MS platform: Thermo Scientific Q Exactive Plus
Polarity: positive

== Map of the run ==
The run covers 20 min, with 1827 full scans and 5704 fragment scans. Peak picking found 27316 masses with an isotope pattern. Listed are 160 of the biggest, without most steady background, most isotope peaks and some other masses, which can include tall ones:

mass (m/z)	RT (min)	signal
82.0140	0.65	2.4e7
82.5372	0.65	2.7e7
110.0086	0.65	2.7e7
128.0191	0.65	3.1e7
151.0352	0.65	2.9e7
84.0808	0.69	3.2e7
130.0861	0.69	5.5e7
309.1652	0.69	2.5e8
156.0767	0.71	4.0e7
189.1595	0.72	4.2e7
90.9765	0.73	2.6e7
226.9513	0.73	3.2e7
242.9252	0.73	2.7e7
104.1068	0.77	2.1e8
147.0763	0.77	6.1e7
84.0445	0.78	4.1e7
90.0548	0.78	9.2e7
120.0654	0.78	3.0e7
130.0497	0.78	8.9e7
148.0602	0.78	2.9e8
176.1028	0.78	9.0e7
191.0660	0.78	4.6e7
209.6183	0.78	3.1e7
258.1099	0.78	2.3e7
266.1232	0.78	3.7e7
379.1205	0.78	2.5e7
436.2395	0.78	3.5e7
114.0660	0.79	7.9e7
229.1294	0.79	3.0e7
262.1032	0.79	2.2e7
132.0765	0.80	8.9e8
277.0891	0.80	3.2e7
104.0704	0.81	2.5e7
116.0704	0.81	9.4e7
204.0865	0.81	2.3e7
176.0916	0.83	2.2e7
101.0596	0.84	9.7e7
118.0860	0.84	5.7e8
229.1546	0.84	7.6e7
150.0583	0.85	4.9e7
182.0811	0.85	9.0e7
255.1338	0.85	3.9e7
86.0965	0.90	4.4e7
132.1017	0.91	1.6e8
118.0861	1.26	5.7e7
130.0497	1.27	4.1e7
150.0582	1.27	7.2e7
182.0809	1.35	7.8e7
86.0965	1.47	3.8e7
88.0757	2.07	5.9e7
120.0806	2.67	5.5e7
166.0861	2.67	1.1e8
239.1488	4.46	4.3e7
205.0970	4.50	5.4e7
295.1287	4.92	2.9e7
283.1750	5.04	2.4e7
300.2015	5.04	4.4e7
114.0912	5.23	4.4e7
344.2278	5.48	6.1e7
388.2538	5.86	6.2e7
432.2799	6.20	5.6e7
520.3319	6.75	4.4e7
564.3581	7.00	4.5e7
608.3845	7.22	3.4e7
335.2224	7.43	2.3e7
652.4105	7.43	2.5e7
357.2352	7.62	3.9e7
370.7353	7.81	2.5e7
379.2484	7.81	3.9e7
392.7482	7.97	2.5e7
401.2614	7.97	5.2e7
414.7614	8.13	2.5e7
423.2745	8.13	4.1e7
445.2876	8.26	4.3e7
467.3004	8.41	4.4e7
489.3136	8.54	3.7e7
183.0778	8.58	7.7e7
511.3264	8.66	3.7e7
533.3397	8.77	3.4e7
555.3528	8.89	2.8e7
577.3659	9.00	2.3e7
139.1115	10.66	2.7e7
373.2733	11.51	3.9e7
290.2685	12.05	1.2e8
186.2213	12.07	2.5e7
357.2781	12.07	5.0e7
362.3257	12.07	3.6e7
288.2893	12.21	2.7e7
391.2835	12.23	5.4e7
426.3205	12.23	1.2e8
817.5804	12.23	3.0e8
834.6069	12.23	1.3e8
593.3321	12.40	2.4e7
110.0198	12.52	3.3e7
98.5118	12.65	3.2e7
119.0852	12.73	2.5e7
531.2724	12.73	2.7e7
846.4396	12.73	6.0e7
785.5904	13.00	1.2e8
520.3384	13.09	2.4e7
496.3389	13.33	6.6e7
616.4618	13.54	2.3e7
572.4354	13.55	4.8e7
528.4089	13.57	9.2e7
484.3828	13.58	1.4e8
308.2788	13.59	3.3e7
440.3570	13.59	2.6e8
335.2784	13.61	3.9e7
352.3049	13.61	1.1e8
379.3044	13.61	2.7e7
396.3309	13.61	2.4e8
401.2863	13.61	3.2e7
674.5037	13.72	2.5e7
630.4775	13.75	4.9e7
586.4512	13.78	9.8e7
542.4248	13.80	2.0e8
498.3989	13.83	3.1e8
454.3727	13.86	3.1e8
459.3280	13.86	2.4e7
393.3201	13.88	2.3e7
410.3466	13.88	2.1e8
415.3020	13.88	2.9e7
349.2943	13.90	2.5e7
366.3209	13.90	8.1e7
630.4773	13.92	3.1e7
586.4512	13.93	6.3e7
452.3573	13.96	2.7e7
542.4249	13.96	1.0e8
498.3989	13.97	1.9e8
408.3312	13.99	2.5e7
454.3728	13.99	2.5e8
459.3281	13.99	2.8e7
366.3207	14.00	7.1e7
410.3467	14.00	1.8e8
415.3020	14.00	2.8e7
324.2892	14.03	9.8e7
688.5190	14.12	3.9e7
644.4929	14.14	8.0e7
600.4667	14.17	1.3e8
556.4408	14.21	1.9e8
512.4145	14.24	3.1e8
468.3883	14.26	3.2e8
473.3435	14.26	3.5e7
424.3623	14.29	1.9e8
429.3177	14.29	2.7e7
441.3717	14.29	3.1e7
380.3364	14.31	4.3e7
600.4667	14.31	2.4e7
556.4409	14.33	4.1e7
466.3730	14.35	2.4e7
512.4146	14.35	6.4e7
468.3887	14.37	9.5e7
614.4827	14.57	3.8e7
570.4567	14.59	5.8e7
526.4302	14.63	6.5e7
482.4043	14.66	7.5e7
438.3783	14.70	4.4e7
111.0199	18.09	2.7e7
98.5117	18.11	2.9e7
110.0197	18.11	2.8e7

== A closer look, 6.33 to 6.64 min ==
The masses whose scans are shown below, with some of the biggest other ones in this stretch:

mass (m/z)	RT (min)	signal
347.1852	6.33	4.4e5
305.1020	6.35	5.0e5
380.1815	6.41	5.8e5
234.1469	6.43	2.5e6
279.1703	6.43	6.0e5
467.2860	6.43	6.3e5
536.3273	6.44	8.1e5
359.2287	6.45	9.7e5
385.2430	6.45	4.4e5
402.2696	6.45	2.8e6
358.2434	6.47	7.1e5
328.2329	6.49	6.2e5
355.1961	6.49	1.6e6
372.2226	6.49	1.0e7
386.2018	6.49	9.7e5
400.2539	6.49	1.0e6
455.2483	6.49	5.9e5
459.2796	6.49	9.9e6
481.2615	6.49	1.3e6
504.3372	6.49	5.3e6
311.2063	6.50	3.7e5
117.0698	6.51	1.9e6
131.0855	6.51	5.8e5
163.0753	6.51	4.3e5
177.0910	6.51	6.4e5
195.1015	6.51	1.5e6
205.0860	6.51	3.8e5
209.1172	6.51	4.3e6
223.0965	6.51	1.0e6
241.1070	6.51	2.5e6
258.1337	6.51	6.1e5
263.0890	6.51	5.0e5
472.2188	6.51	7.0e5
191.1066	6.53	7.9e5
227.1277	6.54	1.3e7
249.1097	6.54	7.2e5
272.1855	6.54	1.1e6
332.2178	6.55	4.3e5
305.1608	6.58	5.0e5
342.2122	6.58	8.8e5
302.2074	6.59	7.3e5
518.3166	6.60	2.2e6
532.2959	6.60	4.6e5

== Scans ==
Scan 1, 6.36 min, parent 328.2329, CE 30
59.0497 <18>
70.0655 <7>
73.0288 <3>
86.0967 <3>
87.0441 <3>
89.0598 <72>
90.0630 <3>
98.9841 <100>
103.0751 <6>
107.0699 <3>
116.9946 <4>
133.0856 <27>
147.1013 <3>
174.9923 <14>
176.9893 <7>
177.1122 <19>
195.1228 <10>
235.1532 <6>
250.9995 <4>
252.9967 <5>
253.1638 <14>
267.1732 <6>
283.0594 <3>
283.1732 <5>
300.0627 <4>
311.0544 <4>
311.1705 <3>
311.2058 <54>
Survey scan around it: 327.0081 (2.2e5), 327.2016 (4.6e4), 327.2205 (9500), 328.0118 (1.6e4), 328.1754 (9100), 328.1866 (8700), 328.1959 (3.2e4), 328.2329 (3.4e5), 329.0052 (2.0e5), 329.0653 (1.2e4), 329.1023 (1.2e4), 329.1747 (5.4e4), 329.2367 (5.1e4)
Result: C14H34NO7+; most likely C14H30O7 as [M+NH4]+. No structure assigned. Likely class: Organooxygen compounds.
Peak formulas, by exact mass:
- 311.2058 C14H31O7+ (loss of NH3)
- 253.1638 C11H25O6+ (loss of C3H9NO)
- 235.1532 C11H23O5+
- 195.1228 C8H19O5+
- 177.1122 C8H17O4+
- 103.0751 C5H11O2+
- 89.0598 C4H9O2+
- 59.0497 C3H7O+
Chance of each structure for C14H30O7 [M+NH4]+:
- OCCCOCCOCCOCCOCCOCCCO 0.08
- COCCOCCOCCOCCOCCOCCOC 0.08
- OCCCOCCCOCCOCCOCCOCCO (in silico) 0.04
- CC(O)COC(C)COCCOCCOCCOCCO (in silico) 0.03
- something else 0.77

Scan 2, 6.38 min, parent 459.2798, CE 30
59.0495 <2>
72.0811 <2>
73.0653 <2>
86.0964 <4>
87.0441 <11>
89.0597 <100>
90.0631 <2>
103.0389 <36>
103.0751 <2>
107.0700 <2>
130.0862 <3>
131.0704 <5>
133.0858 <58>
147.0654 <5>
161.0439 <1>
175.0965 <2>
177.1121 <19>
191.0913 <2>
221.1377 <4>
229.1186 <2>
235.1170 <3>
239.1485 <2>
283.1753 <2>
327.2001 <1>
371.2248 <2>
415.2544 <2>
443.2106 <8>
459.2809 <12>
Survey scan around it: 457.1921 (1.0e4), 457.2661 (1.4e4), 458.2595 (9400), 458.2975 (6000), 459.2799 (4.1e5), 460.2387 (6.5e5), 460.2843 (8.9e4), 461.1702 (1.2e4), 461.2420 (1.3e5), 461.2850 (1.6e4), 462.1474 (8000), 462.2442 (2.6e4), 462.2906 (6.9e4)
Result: The ion is C20H43O11+. Likely class: Organooxygen compounds.
Peak formulas, by exact mass:
- 459.2809 C20H43O11+ precursor
- 177.1121 C8H17O4+
- 147.0654 C6H11O4+
- 131.0704 C6H11O3+
- 103.0389 C4H7O3+
- 89.0597 C4H9O2+
- 87.0441 C4H7O2+

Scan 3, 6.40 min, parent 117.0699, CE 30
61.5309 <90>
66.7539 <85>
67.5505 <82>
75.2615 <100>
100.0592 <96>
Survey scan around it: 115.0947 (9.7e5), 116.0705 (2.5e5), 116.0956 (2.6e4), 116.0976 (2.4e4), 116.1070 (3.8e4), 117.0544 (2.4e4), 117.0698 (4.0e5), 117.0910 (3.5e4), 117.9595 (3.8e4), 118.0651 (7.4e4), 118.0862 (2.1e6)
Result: The ion is C9H9+. May be an in-source fragment. Some main peaks are unassigned, so the spectrum may be mixed.

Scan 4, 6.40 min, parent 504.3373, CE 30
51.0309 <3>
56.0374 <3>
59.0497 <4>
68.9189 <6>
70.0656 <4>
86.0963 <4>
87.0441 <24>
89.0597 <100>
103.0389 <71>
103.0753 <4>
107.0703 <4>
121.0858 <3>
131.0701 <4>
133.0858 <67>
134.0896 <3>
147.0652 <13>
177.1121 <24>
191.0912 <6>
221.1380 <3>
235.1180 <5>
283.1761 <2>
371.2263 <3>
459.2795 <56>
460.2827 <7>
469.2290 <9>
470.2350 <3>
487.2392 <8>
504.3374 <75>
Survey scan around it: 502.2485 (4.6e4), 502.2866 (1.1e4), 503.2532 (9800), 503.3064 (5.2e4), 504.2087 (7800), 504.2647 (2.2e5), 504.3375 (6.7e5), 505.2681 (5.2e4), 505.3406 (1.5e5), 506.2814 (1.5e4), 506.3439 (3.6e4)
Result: C22H50NO11+; most likely C22H46O11 as [M+NH4]+. No structure assigned. Likely class: Organooxygen compounds.
Peak formulas, by exact mass:
- 504.3374 C22H50NO11+ precursor
- 459.2795 C20H43O11+ (loss of C2H7N)
- 235.1180 C10H19O6+
- 191.0912 C8H15O5+
- 177.1121 C8H17O4+
- 147.0652 C6H11O4+
- 103.0389 C4H7O3+
- 89.0597 C4H9O2+
- 87.0441 C4H7O2+
- 59.0497 C3H7O+

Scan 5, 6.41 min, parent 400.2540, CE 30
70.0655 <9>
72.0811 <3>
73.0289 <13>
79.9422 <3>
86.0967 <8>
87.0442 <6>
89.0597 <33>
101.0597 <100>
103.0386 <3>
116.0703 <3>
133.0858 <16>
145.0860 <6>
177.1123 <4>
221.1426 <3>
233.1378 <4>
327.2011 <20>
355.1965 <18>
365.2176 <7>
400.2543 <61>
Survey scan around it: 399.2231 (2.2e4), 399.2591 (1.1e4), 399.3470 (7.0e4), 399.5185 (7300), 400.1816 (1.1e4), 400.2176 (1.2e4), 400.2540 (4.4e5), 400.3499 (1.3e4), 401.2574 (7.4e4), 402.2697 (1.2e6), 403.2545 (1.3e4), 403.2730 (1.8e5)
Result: The ion is C17H38NO9+.
Peak formulas, by exact mass:
- 400.2543 C17H38NO9+ precursor
- 365.2176 C17H33O8+ (loss of H2O + NH3)
- 355.1965 C15H31O9+ (loss of C2H7N)
- 327.2011 C14H31O8+ (loss of C3H7NO)
- 177.1123 C8H17O4+
- 145.0860 C7H13O3+
- 101.0597 C5H9O2+
- 89.0597 C4H9O2+
- 87.0442 C4H7O2+
- 73.0289 C3H5O2+

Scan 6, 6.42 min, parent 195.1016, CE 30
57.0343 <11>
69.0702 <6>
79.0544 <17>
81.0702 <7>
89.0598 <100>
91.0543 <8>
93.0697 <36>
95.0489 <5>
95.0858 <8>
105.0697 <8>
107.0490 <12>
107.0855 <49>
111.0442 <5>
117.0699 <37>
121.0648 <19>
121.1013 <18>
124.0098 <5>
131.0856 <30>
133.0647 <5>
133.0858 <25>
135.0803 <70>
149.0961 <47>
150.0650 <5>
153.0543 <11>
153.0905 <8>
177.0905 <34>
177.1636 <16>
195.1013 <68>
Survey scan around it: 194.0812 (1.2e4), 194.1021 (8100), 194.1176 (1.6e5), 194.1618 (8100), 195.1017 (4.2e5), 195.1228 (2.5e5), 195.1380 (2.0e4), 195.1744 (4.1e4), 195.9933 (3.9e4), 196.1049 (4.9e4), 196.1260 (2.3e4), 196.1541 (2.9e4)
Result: The ion is C11H15O3+.
Peak formulas, by exact mass:
- 195.1013 C11H15O3+ precursor
- 177.0905 C11H13O2+ (loss of H2O)
- 153.0905 C9H13O2+ (loss of C2H2O)
- 153.0543 C8H9O3+ (loss of C3H6)
- 149.0961 C10H13O+ (loss of CH2O2)
- 135.0803 C9H11O+ (loss of C2H4O2)
- 133.0647 C9H9O+ (loss of C2H6O2)
- 131.0856 C10H11+ (loss of CH2O2 + H2O)
- 121.1013 C9H13+ (loss of C2H2O3)
- 121.0648 C8H9O+ (loss of C3H6O2)
- 117.0699 C9H9+ (loss of C2H6O3)
- 111.0442 C6H7O2+ (loss of C5H8O)
- 107.0855 C8H11+ (loss of C3H4O3)
- 107.0490 C7H7O+ (loss of C4H8O2)
- 105.0697 C8H9+ (loss of C3H6O3)
- 95.0858 C7H11+
- 95.0489 C6H7O+
- 93.0697 C7H9+
- 91.0543 C7H7+
- 81.0702 C6H9+
- 79.0544 C6H7+
- 69.0702 C5H9+
- 57.0343 C3H5O+

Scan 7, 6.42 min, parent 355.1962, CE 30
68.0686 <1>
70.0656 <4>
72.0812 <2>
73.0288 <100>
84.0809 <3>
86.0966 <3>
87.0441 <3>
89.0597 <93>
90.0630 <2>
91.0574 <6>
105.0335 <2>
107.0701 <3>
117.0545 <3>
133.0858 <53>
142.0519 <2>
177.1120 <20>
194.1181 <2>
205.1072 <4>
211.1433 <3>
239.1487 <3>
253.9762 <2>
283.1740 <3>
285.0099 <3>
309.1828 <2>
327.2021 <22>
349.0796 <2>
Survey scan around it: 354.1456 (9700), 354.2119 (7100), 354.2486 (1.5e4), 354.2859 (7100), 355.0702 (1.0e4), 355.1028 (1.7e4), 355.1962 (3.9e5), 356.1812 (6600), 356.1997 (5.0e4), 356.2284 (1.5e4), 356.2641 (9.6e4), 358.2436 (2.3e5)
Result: Appears at about the same time as scan 5, whose fragments include this mass, so it may be a piece broken off in the ion source. From this scan alone: C15H31O9+; most likely C15H30O9 as [M+H]+. No structure assigned. Likely class: Carboxylic acids and derivatives.
Peak formulas, by exact mass:
- 327.2021 C14H31O8+ (loss of CO)
- 205.1072 C9H17O5+
- 177.1120 C8H17O4+
- 89.0597 C4H9O2+
- 73.0288 C3H5O2+
Chance of each structure for C15H30O9 [M+H]+:
- O=COCCOCCOCCOCCOCCOCCOCCO (in silico) 0.22
- something else 0.78

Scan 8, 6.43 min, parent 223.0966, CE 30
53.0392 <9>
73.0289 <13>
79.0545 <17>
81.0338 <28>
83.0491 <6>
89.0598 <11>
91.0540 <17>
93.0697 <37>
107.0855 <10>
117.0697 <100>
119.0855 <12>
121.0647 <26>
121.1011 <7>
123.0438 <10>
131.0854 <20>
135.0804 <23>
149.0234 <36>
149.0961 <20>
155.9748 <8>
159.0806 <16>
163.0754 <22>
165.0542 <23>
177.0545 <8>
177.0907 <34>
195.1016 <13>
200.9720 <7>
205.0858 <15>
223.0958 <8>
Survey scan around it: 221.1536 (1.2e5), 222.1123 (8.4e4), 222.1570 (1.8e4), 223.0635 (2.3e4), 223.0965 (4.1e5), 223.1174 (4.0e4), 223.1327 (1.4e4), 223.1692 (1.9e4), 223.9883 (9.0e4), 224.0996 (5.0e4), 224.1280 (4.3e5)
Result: The ion is C12H15O4+.
Peak formulas, by exact mass:
- 223.0958 C12H15O4+ precursor
- 205.0858 C12H13O3+ (loss of H2O)
- 195.1016 C11H15O3+ (loss of CO)
- 177.0907 C11H13O2+ (loss of CH2O2)
- 177.0545 C10H9O3+ (loss of C2H6O)
- 165.0542 C9H9O3+ (loss of C3H6O)
- 163.0754 C10H11O2+ (loss of C2H4O2)
- 159.0806 C11H11O+ (loss of CH2O2 + H2O)
- 149.0961 C10H13O+ (loss of C2H2O3)
- 149.0234 C8H5O3+ (loss of C4H10O)
- 135.0804 C9H11O+ (loss of C3H4O3)
- 131.0854 C10H11+ (loss of C2H4O4)
- 123.0438 C7H7O2+
- 121.1011 C9H13+
- 121.0647 C8H9O+
- 119.0855 C9H11+
- 117.0697 C9H9+
- 107.0855 C8H11+
- 93.0697 C7H9+
- 91.0540 C7H7+
- 89.0598 C4H9O2+
- 83.0491 C5H7O+
- 81.0338 C5H5O+
- 79.0545 C6H7+
- 73.0289 C3H5O2+
- 53.0392 C4H5+

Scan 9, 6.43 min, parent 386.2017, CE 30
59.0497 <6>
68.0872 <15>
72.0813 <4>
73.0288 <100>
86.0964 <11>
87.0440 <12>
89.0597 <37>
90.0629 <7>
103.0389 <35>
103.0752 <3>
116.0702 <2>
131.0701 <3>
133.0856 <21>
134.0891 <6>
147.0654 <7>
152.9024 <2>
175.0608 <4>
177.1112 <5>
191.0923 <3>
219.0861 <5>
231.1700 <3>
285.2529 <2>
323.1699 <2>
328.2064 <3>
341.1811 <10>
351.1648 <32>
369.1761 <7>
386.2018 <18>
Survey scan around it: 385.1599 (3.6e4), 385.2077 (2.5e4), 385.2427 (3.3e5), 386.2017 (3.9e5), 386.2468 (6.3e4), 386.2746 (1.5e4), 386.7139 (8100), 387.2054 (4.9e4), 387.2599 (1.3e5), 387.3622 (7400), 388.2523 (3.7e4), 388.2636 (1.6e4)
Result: The ion is C15H32NO10+. Likely class: Carboxylic acids and derivatives.
Peak formulas, by exact mass:
- 386.2018 C15H32NO10+ precursor
- 369.1761 C15H29O10+ (loss of NH3)
- 351.1648 C15H27O9+ (loss of H2O + NH3)
- 341.1811 C14H29O9+ (loss of CH3NO)
- 177.1112 C8H17O4+
- 147.0654 C6H11O4+
- 103.0389 C4H7O3+
- 89.0597 C4H9O2+
- 87.0440 C4H7O2+
- 73.0288 C3H5O2+
- 59.0497 C3H7O+

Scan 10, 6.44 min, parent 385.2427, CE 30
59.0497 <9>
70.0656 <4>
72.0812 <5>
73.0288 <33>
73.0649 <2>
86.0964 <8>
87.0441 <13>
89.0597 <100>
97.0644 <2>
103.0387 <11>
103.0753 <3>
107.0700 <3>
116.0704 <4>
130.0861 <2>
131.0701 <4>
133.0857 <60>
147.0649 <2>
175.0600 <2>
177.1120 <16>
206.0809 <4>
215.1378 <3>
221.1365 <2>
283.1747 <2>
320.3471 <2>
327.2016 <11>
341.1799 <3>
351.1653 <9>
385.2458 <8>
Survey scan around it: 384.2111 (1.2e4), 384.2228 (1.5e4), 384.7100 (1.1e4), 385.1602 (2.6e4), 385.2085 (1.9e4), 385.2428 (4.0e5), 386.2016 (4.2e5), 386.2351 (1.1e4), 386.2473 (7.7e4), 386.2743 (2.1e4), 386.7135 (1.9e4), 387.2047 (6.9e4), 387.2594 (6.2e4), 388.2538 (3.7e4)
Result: C17H37O9+; most likely C17H36O9 as [M+H]+. No structure assigned. Likely class: Organooxygen compounds.
Peak formulas, by exact mass:
- 385.2458 C17H37O9+ precursor
- 327.2016 C14H31O8+ (loss of C3H6O)
- 177.1120 C8H17O4+
- 131.0701 C6H11O3+
- 103.0387 C4H7O3+
- 89.0597 C4H9O2+
- 87.0441 C4H7O2+
- 73.0288 C3H5O2+
- 59.0497 C3H7O+
Chance of each structure for C17H36O9 [M+H]+:
- COCCOCCOCCOCCOCCOCCOCCOCCO 0.15
- CC(CO)OCCOCCOCCOCCOCCOCCOCCO (in silico) 0.08
- CC(O)COCCOCCOCCOCCOCCOCCOCCO 0.05
- OCCCOCCOCCOCCOCCOCCOCCOCCO (in silico) 0.03
- something else 0.69

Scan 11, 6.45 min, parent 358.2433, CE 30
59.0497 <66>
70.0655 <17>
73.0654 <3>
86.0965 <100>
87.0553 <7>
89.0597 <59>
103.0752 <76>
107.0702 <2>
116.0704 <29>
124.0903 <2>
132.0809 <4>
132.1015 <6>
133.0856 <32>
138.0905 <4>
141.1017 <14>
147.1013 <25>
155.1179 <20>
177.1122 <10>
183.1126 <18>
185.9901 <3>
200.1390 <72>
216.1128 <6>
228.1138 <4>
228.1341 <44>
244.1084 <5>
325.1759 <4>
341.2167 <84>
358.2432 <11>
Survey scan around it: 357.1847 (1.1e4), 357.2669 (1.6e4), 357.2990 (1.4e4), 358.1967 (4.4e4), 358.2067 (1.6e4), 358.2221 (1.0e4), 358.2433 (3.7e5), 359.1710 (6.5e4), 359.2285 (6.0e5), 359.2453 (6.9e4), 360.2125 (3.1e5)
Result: The ion is C15H36NO8+. Likely class: Organooxygen compounds.
Peak formulas, by exact mass:
- 358.2432 C15H36NO8+ precursor
- 341.2167 C15H33O8+ (loss of NH3)
- 177.1122 C8H17O4+
- 147.1013 C7H15O3+
- 103.0752 C5H11O2+
- 89.0597 C4H9O2+
- 59.0497 C3H7O+

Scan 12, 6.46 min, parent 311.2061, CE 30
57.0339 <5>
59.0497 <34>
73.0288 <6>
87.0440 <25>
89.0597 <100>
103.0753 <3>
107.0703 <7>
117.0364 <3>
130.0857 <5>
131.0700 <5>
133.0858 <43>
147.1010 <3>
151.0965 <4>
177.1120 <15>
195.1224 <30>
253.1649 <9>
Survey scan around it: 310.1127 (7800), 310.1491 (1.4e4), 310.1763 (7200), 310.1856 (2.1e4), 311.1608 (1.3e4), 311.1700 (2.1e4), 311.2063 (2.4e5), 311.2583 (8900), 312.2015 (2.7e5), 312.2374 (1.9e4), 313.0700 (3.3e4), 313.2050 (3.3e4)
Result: Comes out with scan 1, and together they fit one molecule, C14H30O7, as [M+NH4]+ there and [M+H]+ here. That would make the ion C14H31O7+.
Peak formulas, by exact mass:
- 253.1649 C11H25O6+ (loss of C3H6O)
- 195.1224 C8H19O5+
- 177.1120 C8H17O4+
- 151.0965 C6H15O4+
- 131.0700 C6H11O3+
- 107.0703 C4H11O3+
- 89.0597 C4H9O2+
- 87.0440 C4H7O2+
- 73.0288 C3H5O2+
- 59.0497 C3H7O+
- 57.0339 C3H5O+
Chance of each structure for C14H30O7 [M+H]+:
- CC(O)COC(C)COCCOCCOCCOCCO (in silico) 0.08
- CC(CO)OCC(C)OCCOCCOCCOCCO (in silico) 0.07
- CC(O)COCCOCCOCCOCCOCC(C)O (in silico) 0.03
- something else 0.82

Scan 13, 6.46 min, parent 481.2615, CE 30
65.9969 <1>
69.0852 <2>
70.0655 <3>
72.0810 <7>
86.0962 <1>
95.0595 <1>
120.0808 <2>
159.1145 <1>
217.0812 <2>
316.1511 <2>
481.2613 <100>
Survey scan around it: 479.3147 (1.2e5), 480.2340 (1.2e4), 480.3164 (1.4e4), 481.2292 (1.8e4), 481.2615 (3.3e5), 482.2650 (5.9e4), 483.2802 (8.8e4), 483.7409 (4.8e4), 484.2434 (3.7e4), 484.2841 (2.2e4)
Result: Low-mass fragments fit 120.0808 C8H10N+, 86.0962 C5H12N+, 72.0810 C4H10N+, 70.0655 C4H8N+.

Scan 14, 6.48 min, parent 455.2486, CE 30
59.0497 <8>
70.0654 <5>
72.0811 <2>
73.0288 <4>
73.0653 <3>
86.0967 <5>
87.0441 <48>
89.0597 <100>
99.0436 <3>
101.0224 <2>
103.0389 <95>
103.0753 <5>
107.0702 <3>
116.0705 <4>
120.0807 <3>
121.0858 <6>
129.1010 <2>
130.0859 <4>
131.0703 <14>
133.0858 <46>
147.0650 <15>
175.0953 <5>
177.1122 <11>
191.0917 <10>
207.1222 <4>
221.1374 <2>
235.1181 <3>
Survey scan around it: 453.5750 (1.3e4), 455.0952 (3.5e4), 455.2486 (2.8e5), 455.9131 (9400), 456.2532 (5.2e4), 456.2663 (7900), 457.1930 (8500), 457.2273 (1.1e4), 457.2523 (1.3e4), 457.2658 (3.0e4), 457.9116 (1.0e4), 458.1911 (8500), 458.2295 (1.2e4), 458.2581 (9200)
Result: The ion is C20H39O11+.
Peak formulas, by exact mass:
- 191.0917 C8H15O5+
- 177.1122 C8H17O4+
- 147.0650 C6H11O4+
- 131.0703 C6H11O3+
- 121.0858 C5H13O3+
- 103.0753 C5H11O2+
- 103.0389 C4H7O3+
- 89.0597 C4H9O2+
- 87.0441 C4H7O2+
- 59.0497 C3H7O+
Chance of each structure for C20H38O11 [M+H]+:
- O=C1COCCOCCOCCOCCOCCOCCOCCOCCOCCO1 (in silico) 0.13
- COC(=O)CCOCCOCCOCCOCCOCCOCCOCCC(=O)OC 0.09
- something else 0.78

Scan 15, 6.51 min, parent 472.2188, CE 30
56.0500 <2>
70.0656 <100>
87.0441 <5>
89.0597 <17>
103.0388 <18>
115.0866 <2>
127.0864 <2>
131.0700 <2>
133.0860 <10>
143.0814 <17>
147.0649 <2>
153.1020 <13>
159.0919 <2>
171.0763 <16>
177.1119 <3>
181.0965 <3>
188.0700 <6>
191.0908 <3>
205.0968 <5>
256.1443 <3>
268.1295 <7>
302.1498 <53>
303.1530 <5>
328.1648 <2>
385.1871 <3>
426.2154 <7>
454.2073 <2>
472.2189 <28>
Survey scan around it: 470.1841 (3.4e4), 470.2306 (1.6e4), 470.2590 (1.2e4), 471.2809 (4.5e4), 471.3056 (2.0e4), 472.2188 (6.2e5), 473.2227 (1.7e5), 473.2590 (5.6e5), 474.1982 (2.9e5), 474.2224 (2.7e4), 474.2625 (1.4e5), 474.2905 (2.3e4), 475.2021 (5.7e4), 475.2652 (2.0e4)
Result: C23H30N5O6+; most likely C23H29N5O6 as [M+H]+. No structure assigned.
Peak formulas, by exact mass:
- 472.2189 C23H30N5O6+ precursor
- 302.1498 C16H20N3O3+
- 268.1295 C12H18N3O4+
- 205.0968 C11H13N2O2+
- 188.0700 C11H10NO2+
- 171.0763 C7H11N2O3+
- 153.1020 C8H13N2O+
- 143.0814 C6H11N2O2+
- 103.0388 C4H7O3+
- 87.0441 C4H7O2+
- 70.0656 C4H8N+

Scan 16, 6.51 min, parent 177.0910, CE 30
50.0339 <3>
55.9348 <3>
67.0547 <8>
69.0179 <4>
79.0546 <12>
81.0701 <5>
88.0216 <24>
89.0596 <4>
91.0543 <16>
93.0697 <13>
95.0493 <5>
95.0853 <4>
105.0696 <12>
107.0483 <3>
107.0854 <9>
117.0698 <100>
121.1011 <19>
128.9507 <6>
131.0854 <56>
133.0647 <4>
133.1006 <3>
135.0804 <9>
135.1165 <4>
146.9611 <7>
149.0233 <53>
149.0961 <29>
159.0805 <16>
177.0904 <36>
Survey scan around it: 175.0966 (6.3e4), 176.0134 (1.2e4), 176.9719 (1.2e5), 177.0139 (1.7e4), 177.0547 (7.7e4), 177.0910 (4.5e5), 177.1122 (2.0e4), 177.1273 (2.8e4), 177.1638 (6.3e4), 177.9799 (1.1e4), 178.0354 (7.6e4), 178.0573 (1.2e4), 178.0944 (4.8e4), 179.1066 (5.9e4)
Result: Appears at about the same time as scan 8, whose fragments include this mass, so it may be a piece formed before the scan. Without that clue: The ion is C11H13O2+.
Peak formulas, by exact mass:
- 177.0904 C11H13O2+ precursor
- 159.0805 C11H11O+ (loss of H2O)
- 149.0961 C10H13O+ (loss of CO)
- 135.0804 C9H11O+ (loss of C2H2O)
- 133.0647 C9H9O+ (loss of C2H4O)
- 131.0854 C10H11+ (loss of CH2O2)
- 121.1011 C9H13+ (loss of C2O2)
- 117.0698 C9H9+ (loss of C2H4O2)
- 107.0854 C8H11+ (loss of C3H2O2)
- 105.0696 C8H9+ (loss of C3H4O2)
- 95.0493 C6H7O+ (loss of C5H6O)
- 93.0697 C7H9+ (loss of C4H4O2)
- 91.0543 C7H7+ (loss of C4H6O2)
- 81.0701 C6H9+ (loss of C5H4O2)
- 79.0546 C6H7+ (loss of C5H6O2)
- 67.0547 C5H7+

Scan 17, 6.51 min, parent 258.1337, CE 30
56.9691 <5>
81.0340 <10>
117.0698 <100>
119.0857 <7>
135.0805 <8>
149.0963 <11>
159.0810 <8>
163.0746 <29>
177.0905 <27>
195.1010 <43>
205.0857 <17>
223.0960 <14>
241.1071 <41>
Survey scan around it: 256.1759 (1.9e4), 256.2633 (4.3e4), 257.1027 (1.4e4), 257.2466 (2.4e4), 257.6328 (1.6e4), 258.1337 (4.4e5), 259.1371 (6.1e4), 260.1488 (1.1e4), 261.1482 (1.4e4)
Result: The ion is C12H20NO5+.
Peak formulas, by exact mass:
- 241.1071 C12H17O5+ (loss of NH3)
- 223.0960 C12H15O4+ (loss of H2O + NH3)
- 205.0857 C12H13O3+ (loss of 2 H2O + NH3)
- 195.1010 C11H15O3+ (loss of CH5NO2)
- 177.0905 C11H13O2+
- 163.0746 C10H11O2+
- 159.0810 C11H11O+
- 149.0963 C10H13O+
- 135.0805 C9H11O+
- 119.0857 C9H11+
- 117.0698 C9H9+
- 81.0340 C5H5O+

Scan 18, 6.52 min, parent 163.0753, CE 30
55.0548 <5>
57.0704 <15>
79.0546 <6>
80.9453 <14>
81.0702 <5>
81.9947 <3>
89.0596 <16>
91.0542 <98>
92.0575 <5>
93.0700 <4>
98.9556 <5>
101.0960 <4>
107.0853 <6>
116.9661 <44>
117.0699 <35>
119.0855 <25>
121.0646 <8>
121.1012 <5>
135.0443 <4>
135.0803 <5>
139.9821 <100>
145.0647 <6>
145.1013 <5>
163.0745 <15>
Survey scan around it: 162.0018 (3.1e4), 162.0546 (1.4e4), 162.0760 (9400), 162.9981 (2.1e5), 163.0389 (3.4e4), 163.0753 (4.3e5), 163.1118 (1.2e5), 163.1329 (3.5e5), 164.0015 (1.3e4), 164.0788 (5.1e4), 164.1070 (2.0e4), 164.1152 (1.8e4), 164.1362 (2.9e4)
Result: Comes out with scan 8, which has this ion among its fragments, so it may be a piece broken off in the ion source. Without that clue: The ion is C10H11O2+. A better scan would help confirm this. The spectrum may be mixed.

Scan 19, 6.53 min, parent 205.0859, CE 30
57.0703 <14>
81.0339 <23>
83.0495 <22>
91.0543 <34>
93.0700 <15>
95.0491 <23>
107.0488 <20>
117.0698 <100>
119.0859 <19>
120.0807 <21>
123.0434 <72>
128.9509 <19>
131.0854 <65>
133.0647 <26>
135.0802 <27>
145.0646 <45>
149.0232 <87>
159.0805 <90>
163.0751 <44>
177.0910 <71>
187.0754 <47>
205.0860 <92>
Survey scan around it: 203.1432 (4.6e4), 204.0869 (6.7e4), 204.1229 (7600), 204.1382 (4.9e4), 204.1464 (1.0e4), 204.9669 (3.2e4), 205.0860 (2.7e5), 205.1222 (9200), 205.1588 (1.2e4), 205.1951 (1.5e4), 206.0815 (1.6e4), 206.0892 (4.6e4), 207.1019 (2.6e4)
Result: Elutes with scan 8, which has this ion among its fragments, so it may be a piece formed before the scan. Without that clue: Precursor ion composition C12H13O3+; no structure assigned.
Peak formulas, by exact mass:
- 205.0860 C12H13O3+ precursor
- 187.0754 C12H11O2+ (loss of H2O)
- 177.0910 C11H13O2+ (loss of CO)
- 163.0751 C10H11O2+ (loss of C2H2O)
- 159.0805 C11H11O+ (loss of CH2O2)
- 149.0232 C8H5O3+ (loss of C4H8)
- 145.0646 C10H9O+ (loss of C2H4O2)
- 135.0802 C9H11O+ (loss of C3H2O2)
- 133.0647 C9H9O+ (loss of C3H4O2)
- 131.0854 C10H11+ (loss of C2H2O3)
- 123.0434 C7H7O2+ (loss of C5H6O)
- 119.0859 C9H11+ (loss of C3H2O3)
- 117.0698 C9H9+ (loss of C3H4O3)
- 107.0488 C7H7O+ (loss of C5H6O2)
- 95.0491 C6H7O+
- 93.0700 C7H9+
- 91.0543 C7H7+
- 83.0495 C5H7O+
- 81.0339 C5H5O+
- 57.0703 C4H9+

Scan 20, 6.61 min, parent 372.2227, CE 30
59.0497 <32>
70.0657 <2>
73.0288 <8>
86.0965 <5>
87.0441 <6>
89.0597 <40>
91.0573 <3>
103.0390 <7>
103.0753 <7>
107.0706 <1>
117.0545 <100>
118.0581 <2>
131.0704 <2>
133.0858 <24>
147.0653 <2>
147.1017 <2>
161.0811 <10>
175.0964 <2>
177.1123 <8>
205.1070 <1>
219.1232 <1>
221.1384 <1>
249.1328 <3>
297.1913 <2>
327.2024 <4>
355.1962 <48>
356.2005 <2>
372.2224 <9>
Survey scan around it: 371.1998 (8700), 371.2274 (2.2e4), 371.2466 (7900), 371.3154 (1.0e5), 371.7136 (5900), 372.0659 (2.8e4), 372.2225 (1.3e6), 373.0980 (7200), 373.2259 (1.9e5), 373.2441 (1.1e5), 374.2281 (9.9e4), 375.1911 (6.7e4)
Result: Appears at about the same time as scan 7, and the two masses fit one molecule, C15H30O9, as [M+H]+ there and [M+NH4]+ here. So this ion is probably C15H34NO9+.
Peak formulas, by exact mass:
- 372.2224 C15H34NO9+ precursor
- 355.1962 C15H31O9+ (loss of NH3)
- 327.2024 C14H31O8+ (loss of CH3NO)
- 177.1123 C8H17O4+
- 161.0811 C7H13O4+
- 117.0545 C5H9O3+
- 103.0753 C5H11O2+
- 103.0390 C4H7O3+
- 89.0597 C4H9O2+
- 87.0441 C4H7O2+
- 73.0288 C3H5O2+
- 59.0497 C3H7O+

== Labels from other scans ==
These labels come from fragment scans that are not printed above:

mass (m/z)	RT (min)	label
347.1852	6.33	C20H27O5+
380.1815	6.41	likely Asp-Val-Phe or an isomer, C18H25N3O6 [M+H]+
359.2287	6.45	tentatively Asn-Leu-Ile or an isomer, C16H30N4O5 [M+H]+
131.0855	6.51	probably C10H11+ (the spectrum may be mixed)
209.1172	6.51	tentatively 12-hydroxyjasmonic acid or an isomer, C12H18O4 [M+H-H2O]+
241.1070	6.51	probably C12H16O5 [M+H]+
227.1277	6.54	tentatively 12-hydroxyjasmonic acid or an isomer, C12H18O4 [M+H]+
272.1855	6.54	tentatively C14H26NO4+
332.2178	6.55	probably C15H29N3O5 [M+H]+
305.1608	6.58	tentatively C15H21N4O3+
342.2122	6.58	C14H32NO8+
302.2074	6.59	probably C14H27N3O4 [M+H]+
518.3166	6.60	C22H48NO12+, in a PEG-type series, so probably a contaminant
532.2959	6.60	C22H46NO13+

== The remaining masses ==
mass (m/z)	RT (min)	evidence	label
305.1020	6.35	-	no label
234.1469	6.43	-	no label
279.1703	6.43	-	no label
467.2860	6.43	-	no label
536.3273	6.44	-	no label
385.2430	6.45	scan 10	probably C17H36O9 [M+H]+
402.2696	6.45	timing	probably [M+NH4]+ of the molecule that gives 385.2430 (C17H36O9)
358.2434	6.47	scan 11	C15H36NO8+
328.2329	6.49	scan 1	probably C14H30O7 [M+NH4]+
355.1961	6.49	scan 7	probably C15H30O9 [M+H]+
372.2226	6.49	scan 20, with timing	probably [M+NH4]+ of the molecule that gives 355.1961 (C15H30O9)
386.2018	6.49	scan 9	C15H32NO10+
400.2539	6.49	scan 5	C17H38NO9+
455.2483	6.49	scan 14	C20H39O11+
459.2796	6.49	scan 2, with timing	C20H43O11+, probably an in-source fragment of the molecule that gives 504.3372 (C22H46O11), in a PEG-type series, so probably a contaminant
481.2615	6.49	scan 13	no label
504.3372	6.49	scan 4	probably C22H46O11 [M+NH4]+, in a PEG-type series, so probably a contaminant
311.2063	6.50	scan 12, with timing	probably [M+H]+ of the molecule that gives 328.2329 (C14H30O7)
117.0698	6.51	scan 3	probably C9H9+ (the spectrum may be mixed)
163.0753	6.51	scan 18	probably C10H11O2+ (the spectrum may be mixed)
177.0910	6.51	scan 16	C11H13O2+
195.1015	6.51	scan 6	C11H15O3+
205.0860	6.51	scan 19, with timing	probably [M+H-2H2O]+ of the molecule that gives 241.1070 (C12H16O5)
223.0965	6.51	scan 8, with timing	probably [M+H-H2O]+ of the molecule that gives 241.1070 (C12H16O5)
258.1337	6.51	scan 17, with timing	probably [M+NH4]+ of the molecule that gives 241.1070 (C12H16O5)
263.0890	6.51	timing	probably [M+Na]+ of the molecule that gives 241.1070 (C12H16O5)
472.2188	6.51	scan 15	probably C23H29N5O6 [M+H]+
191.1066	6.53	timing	probably [M+H-2H2O]+ of the molecule that gives 227.1277 (tentatively 12-hydroxyjasmonic acid or an isomer)
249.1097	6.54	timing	probably [M+Na]+ of the molecule that gives 227.1277 (tentatively 12-hydroxyjasmonic acid or an isomer)

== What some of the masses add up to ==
- At 6.45 min, 2 masses probably come from one molecule, C17H36O9: 385.2430 [M+H]+ and 402.2696 [M+NH4]+.
- At 6.49 min, 2 masses probably come from one molecule, C22H46O11, in a PEG-type series, so probably a contaminant: 504.3372 [M+NH4]+ and 459.2796 fragment.
- At 6.49 min, 2 masses probably come from one molecule, C15H30O9: 355.1961 [M+H]+ and 372.2226 [M+NH4]+.
- At 6.49 min, 2 masses probably come from one molecule, C14H30O7: 328.2329 [M+NH4]+ and 311.2063 [M+H]+.
- At 6.51 min, 5 masses probably come from one molecule, C12H16O5: 241.1070 [M+H]+, 263.0890 [M+Na]+, 258.1337 [M+NH4]+, 223.0965 [M+H-H2O]+ and 205.0860 [M+H-2H2O]+.
- At 6.54 min, 3 masses probably come from one molecule, tentatively 12-hydroxyjasmonic acid or an isomer (C12H18O4): 227.1277 [M+H]+, 249.1097 [M+Na]+ and 191.1066 [M+H-2H2O]+.